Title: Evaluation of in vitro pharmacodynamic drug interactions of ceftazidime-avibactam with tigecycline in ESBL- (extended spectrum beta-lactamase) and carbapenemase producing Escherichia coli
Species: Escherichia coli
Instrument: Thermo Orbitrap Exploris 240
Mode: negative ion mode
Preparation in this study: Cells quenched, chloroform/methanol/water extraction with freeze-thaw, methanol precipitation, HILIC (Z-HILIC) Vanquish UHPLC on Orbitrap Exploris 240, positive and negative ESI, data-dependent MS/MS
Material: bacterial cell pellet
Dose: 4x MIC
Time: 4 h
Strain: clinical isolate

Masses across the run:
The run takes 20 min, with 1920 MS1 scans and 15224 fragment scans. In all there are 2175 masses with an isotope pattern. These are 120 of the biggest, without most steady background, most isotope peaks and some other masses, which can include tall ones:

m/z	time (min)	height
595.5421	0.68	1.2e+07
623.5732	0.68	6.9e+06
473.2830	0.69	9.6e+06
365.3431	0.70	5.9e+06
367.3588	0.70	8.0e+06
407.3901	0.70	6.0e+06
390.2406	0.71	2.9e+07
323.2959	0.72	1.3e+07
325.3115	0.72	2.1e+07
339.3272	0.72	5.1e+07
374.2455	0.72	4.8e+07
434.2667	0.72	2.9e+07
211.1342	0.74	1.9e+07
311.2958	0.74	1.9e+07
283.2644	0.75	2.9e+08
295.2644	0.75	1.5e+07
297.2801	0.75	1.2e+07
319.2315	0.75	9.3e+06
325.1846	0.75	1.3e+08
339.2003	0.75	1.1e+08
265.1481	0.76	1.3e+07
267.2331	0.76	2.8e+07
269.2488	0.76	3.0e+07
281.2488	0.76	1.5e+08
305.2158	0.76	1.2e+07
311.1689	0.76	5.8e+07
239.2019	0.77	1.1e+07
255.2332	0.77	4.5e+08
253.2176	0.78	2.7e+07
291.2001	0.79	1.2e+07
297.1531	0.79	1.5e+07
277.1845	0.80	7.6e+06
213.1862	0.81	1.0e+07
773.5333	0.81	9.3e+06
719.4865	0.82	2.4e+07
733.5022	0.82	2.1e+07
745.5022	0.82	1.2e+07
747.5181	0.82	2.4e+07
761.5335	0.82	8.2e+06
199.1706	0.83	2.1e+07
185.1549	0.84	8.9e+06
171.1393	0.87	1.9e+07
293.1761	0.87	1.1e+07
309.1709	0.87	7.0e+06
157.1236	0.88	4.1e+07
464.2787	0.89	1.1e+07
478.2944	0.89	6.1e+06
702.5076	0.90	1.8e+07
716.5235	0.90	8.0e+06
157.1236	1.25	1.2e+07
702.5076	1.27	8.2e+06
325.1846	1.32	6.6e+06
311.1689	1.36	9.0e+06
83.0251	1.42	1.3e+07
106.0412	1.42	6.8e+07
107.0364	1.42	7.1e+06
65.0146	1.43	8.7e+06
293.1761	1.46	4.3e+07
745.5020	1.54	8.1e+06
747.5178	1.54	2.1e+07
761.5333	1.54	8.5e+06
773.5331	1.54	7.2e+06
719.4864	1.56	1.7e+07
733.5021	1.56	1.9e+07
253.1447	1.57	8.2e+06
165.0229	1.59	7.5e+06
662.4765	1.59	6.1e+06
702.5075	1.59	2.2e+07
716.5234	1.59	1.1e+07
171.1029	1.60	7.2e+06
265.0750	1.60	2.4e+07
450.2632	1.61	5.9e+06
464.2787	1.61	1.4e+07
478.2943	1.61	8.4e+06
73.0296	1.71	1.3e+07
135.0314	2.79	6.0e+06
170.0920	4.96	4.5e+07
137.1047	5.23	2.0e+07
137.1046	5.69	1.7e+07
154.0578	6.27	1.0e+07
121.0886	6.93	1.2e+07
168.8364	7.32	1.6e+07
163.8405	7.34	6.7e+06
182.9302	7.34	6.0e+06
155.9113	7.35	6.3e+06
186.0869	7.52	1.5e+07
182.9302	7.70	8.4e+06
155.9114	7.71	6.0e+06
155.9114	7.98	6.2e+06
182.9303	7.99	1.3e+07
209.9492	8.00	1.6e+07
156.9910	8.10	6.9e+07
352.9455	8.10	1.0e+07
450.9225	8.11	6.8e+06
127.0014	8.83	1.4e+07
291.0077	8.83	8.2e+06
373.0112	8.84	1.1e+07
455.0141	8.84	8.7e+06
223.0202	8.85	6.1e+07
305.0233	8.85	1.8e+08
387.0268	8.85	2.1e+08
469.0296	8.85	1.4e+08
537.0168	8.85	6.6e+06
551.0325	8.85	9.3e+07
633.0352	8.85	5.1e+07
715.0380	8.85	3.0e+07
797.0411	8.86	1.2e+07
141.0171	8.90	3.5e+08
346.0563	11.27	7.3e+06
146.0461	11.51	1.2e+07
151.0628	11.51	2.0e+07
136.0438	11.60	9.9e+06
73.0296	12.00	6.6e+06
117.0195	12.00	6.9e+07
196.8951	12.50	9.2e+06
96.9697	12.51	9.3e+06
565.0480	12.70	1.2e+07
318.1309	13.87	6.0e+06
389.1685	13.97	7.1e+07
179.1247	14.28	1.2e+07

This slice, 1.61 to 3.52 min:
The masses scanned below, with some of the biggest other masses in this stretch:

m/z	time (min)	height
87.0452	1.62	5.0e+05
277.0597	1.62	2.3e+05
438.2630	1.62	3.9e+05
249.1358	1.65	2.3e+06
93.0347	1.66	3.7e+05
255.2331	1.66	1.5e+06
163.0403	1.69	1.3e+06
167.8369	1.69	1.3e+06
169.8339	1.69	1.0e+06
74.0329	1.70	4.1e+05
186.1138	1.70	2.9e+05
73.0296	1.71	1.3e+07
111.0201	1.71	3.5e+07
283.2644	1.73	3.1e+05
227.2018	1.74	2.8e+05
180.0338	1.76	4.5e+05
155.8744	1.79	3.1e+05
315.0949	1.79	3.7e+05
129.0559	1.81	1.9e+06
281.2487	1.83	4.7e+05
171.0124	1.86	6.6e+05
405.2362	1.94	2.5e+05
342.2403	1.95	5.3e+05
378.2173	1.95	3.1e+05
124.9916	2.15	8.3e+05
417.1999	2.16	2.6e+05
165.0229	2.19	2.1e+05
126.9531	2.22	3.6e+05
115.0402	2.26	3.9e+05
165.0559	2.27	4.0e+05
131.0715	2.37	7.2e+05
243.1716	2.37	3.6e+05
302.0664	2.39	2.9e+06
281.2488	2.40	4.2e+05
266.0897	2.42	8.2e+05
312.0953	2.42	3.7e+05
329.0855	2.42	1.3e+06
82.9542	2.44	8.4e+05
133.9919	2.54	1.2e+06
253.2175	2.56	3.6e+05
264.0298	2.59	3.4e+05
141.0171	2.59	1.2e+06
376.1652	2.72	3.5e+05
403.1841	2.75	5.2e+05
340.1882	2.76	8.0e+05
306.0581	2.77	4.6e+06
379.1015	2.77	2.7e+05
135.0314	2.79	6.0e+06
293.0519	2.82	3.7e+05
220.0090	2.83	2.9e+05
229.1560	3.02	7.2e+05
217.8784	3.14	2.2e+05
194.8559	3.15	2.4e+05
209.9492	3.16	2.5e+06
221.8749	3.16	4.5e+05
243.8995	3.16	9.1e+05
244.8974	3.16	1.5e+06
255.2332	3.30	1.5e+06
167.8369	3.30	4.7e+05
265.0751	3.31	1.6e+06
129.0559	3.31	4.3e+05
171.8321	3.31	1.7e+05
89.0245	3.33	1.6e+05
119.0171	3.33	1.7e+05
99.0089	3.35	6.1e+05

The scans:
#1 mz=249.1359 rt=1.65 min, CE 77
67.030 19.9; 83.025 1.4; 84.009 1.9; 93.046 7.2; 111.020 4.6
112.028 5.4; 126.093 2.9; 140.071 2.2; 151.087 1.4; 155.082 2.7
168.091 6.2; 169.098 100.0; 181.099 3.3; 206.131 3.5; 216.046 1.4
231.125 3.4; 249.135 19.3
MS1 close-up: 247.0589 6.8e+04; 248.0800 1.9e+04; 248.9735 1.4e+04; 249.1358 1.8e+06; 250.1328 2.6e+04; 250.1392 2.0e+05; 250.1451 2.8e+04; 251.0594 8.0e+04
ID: Tentatively Cyclo(histidyl-leucyl), CC(C)CC1NC(=O)C(Cc2cnc[nH]2)NC1=O or a related isomer (C12H18N4O2, [M-H]-). Estimated probability 0.67. Class: Carboxylic acids and derivatives.
Annotated peaks: 67.030 C3H3N2-; 93.046 C5H5N2-; 111.020 C4H3N2O2-; 169.098 C8H13N2O2- (loss of C4H4N2); 249.135 C12H17N4O2- (precursor)

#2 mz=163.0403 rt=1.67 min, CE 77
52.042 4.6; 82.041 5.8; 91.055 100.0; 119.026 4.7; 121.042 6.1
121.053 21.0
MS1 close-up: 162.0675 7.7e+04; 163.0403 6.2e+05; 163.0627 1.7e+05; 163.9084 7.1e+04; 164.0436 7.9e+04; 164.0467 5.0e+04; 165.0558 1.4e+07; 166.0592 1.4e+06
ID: Tentatively Phenylpyruvic acid, O=C(O)C(=O)Cc1ccccc1 (C9H8O3, [M-H]-). Estimated probability 0.58. Class: Benzene and substituted derivatives.
Possible structures for C9H8O3 [M-H]- (probability): Phenylpyruvic acid, O=C(O)C(=O)Cc1ccccc1, p=0.58; 3-hydroxy-7-methyl-3H-2-benzofuran-1-one, Cc1cccc2c1C(=O)OC2O, p=0.03; not listed, p=0.39
Annotated peaks: 91.055 C7H7- (loss of C2O3)

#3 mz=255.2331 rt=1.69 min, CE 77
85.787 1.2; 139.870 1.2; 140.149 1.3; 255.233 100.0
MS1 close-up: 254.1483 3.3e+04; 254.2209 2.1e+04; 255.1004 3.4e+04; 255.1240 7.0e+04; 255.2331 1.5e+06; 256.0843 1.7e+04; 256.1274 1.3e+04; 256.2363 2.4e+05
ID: Tentative composition C16H31O2-. A better scan would help confirm this.

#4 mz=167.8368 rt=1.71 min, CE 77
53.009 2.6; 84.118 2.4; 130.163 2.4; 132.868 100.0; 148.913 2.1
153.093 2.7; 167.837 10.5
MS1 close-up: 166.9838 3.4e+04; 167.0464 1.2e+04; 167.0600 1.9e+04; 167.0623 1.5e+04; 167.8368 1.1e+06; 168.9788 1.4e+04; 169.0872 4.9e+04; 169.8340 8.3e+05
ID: Reads as inorganic or metal-containing ion. Estimated probability 0.65.

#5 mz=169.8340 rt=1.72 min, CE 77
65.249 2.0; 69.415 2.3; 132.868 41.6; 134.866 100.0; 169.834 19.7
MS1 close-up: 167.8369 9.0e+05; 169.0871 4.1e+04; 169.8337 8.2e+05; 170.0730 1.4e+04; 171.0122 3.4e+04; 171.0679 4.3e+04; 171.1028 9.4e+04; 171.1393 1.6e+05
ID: Reads as inorganic or metal-containing ion. A better scan would help confirm this. Estimated probability 0.78.

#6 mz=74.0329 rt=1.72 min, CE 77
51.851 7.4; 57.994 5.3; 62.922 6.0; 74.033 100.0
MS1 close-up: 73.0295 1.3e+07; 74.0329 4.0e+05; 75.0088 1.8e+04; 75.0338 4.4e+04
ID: The ion is C3H5O2-. What was isolated is the M+1 isotope of that ion.

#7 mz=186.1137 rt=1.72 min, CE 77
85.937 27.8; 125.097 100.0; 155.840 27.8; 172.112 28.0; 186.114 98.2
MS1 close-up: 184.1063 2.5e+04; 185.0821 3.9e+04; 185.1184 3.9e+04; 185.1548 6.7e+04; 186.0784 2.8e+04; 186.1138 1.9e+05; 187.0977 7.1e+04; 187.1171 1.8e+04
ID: C9H16NO3-; most likely C9H17NO3 as [M-H]-. No structure assigned. Estimated probability 0.78.
Annotated peaks: 125.097 C8H13O- (loss of CH3NO2); 186.114 C9H16NO3- (precursor)

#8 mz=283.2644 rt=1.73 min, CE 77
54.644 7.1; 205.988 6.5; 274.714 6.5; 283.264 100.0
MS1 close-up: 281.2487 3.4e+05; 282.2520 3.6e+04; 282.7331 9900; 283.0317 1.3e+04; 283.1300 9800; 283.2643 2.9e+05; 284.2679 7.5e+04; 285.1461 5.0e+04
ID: The ion is C18H35O2-. A better scan would help confirm this.

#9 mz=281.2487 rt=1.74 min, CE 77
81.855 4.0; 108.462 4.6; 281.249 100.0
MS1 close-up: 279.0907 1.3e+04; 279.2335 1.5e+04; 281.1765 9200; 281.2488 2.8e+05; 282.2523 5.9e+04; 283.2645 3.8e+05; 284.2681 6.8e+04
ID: The ion is C18H33O2-. A better scan would help confirm this.

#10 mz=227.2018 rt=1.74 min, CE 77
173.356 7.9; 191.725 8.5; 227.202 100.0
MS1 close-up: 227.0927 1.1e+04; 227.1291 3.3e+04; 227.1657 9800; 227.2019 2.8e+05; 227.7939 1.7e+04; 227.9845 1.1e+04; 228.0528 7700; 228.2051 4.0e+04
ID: The ion is C14H27O2-. A better scan would help confirm this.

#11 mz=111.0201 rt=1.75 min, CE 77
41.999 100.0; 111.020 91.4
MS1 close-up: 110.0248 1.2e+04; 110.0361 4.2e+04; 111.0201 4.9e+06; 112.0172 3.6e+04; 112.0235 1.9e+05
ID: The ion is C4H3N2O2-. A better scan would help confirm this. Estimated probability 0.98.
Annotated peaks: 41.999 CNO- (loss of C3H3NO); 111.020 C4H3N2O2- (precursor)

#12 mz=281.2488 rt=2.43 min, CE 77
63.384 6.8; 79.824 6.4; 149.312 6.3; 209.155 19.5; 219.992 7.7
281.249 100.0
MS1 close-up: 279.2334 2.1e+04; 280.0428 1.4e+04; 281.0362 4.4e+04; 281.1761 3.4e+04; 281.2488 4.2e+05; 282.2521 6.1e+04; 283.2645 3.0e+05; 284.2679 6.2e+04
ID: The ion is C18H33O2-. A better scan would help confirm this.

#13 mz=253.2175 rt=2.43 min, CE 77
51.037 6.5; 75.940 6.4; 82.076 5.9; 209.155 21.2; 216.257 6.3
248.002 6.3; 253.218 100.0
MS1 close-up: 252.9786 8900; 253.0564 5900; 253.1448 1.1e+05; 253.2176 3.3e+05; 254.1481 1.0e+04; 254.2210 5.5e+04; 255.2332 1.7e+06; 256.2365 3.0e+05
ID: The ion is C16H29O2-. Possibly formed in the source.

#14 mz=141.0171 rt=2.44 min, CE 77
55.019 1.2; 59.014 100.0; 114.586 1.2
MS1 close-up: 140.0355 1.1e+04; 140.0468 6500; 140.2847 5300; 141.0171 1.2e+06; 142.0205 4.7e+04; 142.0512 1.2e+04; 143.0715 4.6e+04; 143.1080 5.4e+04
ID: Tentative composition C4H6NaO4-. This ion alone may not settle the call. Estimated probability 0.82.
Annotated peaks: 59.014 C2H3O2- (loss of C2H3NaO2)

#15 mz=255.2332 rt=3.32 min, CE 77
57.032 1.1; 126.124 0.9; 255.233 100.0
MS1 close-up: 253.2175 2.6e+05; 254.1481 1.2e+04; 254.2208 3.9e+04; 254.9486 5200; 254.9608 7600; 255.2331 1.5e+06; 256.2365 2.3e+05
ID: The ion is C16H31O2-. A better scan would help confirm this.

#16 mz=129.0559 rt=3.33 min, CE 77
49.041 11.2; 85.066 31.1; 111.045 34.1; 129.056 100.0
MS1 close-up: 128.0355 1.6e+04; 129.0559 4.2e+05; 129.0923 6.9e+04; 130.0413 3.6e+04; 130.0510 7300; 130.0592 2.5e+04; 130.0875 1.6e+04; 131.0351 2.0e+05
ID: C6H9O3-; most likely C6H10O3 as [M-H]-. No structure assigned. Estimated probability 0.82.
Possible structures for C6H10O3 [M-H]- (probability): 3-Oxohexanoic acid, CCCC(=O)CC(=O)O, p=0.26; 6-Oxohexanoic acid, O=CCCCCC(=O)O, p=0.09; 4-methyl-3-oxopentanoic acid, CC(C)C(=O)CC(=O)O, p=0.08; not listed, p=0.57
Annotated peaks: 85.066 C5H9O- (loss of CO2); 111.045 C6H7O2- (loss of H2O); 129.056 C6H9O3- (precursor)

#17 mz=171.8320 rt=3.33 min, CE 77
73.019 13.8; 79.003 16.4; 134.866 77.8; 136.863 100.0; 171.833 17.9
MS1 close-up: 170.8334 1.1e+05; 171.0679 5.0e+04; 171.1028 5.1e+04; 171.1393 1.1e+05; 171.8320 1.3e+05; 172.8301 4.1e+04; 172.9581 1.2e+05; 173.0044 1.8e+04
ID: Reads as inorganic or metal-containing ion. Estimated probability 0.65.

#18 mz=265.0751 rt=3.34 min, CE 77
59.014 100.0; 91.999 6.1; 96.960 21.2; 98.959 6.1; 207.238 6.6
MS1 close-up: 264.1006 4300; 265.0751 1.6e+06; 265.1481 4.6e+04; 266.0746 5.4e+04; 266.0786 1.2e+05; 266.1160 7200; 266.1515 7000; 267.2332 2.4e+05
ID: Tentative composition C10H17O6S-. Estimated probability 0.73.
Annotated peaks: 59.014 C2H3O2-; 96.960 HO4S-

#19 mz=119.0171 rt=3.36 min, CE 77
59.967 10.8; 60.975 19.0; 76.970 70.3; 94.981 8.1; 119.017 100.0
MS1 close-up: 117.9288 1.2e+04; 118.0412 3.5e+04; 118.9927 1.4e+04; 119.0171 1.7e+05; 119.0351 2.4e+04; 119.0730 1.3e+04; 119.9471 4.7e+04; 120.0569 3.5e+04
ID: Tentative composition C4H7O2S-. Estimated probability 0.51. Class: Sulfonyls.
Annotated peaks: 60.975 CHOS- (loss of C3H6O); 76.970 CHO2S- (loss of C3H6); 119.017 C4H7O2S- (precursor)

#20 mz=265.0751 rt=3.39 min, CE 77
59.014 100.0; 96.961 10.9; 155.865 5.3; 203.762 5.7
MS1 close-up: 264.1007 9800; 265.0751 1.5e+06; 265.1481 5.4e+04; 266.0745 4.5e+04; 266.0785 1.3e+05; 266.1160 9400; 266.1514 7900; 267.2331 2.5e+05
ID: C10H17O6S-; most likely C10H18O6S as [M-H]-. No structure assigned. A better scan would help confirm this. Estimated probability 0.73.
Annotated peaks: 59.014 C2H3O2-; 96.961 HO4S-

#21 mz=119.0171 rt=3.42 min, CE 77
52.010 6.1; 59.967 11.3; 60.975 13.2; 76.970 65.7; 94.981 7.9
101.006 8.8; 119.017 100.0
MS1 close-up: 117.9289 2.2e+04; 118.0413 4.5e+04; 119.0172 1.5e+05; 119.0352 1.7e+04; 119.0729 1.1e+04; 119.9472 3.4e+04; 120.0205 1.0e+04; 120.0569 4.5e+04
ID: Tentative composition C4H7O2S-. Estimated probability 0.51. Class: Sulfonyls.
Annotated peaks: 60.975 CHOS- (loss of C3H6O); 76.970 CHO2S- (loss of C3H6); 101.006 C4H5OS- (loss of H2O); 119.017 C4H7O2S- (precursor)

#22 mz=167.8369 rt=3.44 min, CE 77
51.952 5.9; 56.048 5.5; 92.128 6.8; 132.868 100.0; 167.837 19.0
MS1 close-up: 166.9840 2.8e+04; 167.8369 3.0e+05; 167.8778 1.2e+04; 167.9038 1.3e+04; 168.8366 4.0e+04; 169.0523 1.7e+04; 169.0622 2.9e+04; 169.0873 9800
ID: Reads as inorganic or metal-containing ion. Estimated probability 0.65.

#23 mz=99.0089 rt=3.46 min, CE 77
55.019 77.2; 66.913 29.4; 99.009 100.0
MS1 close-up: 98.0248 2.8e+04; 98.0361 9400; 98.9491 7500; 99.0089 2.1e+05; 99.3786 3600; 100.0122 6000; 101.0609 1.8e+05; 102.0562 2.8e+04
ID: C4H3O3-; most likely C4H4O3 as [M-H]-. No structure assigned. A better scan would help confirm this. Estimated probability 0.83.
Possible structures for C4H4O3 [M-H]- (probability): Succinic anhydride, O=C1CCC(=O)O1, p=0.31; not listed, p=0.69
Annotated peaks: 55.019 C3H3O- (loss of CO2); 99.009 C4H3O3- (precursor)

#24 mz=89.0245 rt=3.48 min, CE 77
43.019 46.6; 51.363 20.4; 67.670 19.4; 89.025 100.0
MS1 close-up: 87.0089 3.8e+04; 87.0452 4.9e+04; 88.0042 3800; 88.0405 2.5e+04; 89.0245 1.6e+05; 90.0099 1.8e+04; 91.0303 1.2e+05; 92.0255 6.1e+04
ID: The ion is C3H5O3-. A better scan would help confirm this. Estimated probability 0.98.
Annotated peaks: 43.019 C2H3O- (loss of CH2O2); 89.025 C3H5O3- (precursor)

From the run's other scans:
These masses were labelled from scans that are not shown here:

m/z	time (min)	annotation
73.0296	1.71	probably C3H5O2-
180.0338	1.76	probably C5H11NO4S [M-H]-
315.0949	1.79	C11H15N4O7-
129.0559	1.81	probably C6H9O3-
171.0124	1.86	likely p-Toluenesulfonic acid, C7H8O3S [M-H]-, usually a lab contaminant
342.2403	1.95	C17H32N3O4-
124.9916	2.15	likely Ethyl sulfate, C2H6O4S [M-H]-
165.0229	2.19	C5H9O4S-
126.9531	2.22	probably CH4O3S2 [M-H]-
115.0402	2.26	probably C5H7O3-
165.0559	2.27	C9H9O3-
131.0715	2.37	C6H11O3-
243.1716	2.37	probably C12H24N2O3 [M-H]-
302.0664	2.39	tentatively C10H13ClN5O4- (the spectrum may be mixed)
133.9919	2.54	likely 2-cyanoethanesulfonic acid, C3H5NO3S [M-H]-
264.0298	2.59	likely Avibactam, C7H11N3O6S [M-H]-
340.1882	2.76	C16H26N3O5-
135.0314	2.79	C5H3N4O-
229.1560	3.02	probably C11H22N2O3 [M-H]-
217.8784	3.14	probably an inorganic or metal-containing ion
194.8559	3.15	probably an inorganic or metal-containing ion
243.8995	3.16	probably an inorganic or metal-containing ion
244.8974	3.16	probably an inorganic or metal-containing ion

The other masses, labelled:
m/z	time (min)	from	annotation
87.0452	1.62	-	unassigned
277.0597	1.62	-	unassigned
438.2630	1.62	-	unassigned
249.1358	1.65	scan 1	tentatively Cyclo(histidyl-leucyl) or an isomer, C12H18N4O2 [M-H]-
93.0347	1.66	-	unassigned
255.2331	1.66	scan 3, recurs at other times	tentatively C16H31O2- (perhaps background, or a peak's tail)
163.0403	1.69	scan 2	tentatively Phenylpyruvic acid, C9H8O3 [M-H]-
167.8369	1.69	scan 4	probably an inorganic or metal-containing ion
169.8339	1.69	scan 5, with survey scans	probably an isotope peak of 167.8369
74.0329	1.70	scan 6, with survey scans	probably an isotope peak of 73.0296
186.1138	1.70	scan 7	probably C9H17NO3 [M-H]-
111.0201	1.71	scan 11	probably C4H3N2O2-
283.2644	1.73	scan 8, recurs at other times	probably C18H35O2- (perhaps background, or a peak's tail)
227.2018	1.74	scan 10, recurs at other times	probably C14H27O2- (perhaps background, or a peak's tail)
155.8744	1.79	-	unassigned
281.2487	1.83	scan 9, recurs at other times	probably C18H33O2- (perhaps background, or a peak's tail)
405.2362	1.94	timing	probably [M+NO3]- of the molecule that gives 342.2403 (C17H33N3O4)
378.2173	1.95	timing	probably [M+Cl]- of the molecule that gives 342.2403 (C17H33N3O4)
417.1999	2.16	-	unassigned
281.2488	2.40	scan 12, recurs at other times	probably C18H33O2- (perhaps background, or a peak's tail)
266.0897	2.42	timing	probably [M-H]- of the molecule that gives 302.0664 (tentatively C10H13N5O4)
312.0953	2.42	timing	probably [M+HCOO]- of the molecule that gives 302.0664 (tentatively C10H13N5O4)
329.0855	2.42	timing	probably [M+NO3]- of the molecule that gives 302.0664 (tentatively C10H13N5O4)
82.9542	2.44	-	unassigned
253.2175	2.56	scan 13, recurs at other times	probably C16H29O2- (perhaps background, or a peak's tail)
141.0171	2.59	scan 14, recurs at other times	tentatively C4H6NaO4- (perhaps background, or a peak's tail)
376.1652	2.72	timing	probably [M+Cl]- of the molecule that gives 340.1882 (C16H27N3O5)
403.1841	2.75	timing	probably [M+NO3]- of the molecule that gives 340.1882 (C16H27N3O5)
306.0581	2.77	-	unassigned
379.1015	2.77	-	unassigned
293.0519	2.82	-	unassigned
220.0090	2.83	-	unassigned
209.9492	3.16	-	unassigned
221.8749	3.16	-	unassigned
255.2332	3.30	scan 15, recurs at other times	probably C16H31O2- (perhaps background, or a peak's tail)
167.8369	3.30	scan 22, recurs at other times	probably an inorganic or metal-containing ion (perhaps background, or a peak's tail)
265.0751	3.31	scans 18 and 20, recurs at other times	probably C10H18O6S [M-H]- (perhaps background, or a peak's tail)
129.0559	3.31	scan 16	probably C6H10O3 [M-H]-
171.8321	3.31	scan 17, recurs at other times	probably an inorganic or metal-containing ion (perhaps background, or a peak's tail)
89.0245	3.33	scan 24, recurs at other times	probably C3H5O3- (perhaps background, or a peak's tail)
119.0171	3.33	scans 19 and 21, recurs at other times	tentatively C4H7O2S- (perhaps background, or a peak's tail)
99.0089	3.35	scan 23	probably C4H4O3 [M-H]-

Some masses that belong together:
- At 1.95 min, 3 masses probably come from one molecule, C17H33N3O4: 342.2403 [M-H]-, 378.2173 [M+Cl]- and 405.2362 [M+NO3]-.
- At 2.39 min, 4 masses probably come from one molecule, C10H13N5O4: 302.0664 [M+Cl]-, 266.0897 [M-H]-, 312.0953 [M+HCOO]- and 329.0855 [M+NO3]-.
- At 2.76 min, 3 masses probably come from one molecule, C16H27N3O5: 340.1882 [M-H]-, 376.1652 [M+Cl]- and 403.1841 [M+NO3]-.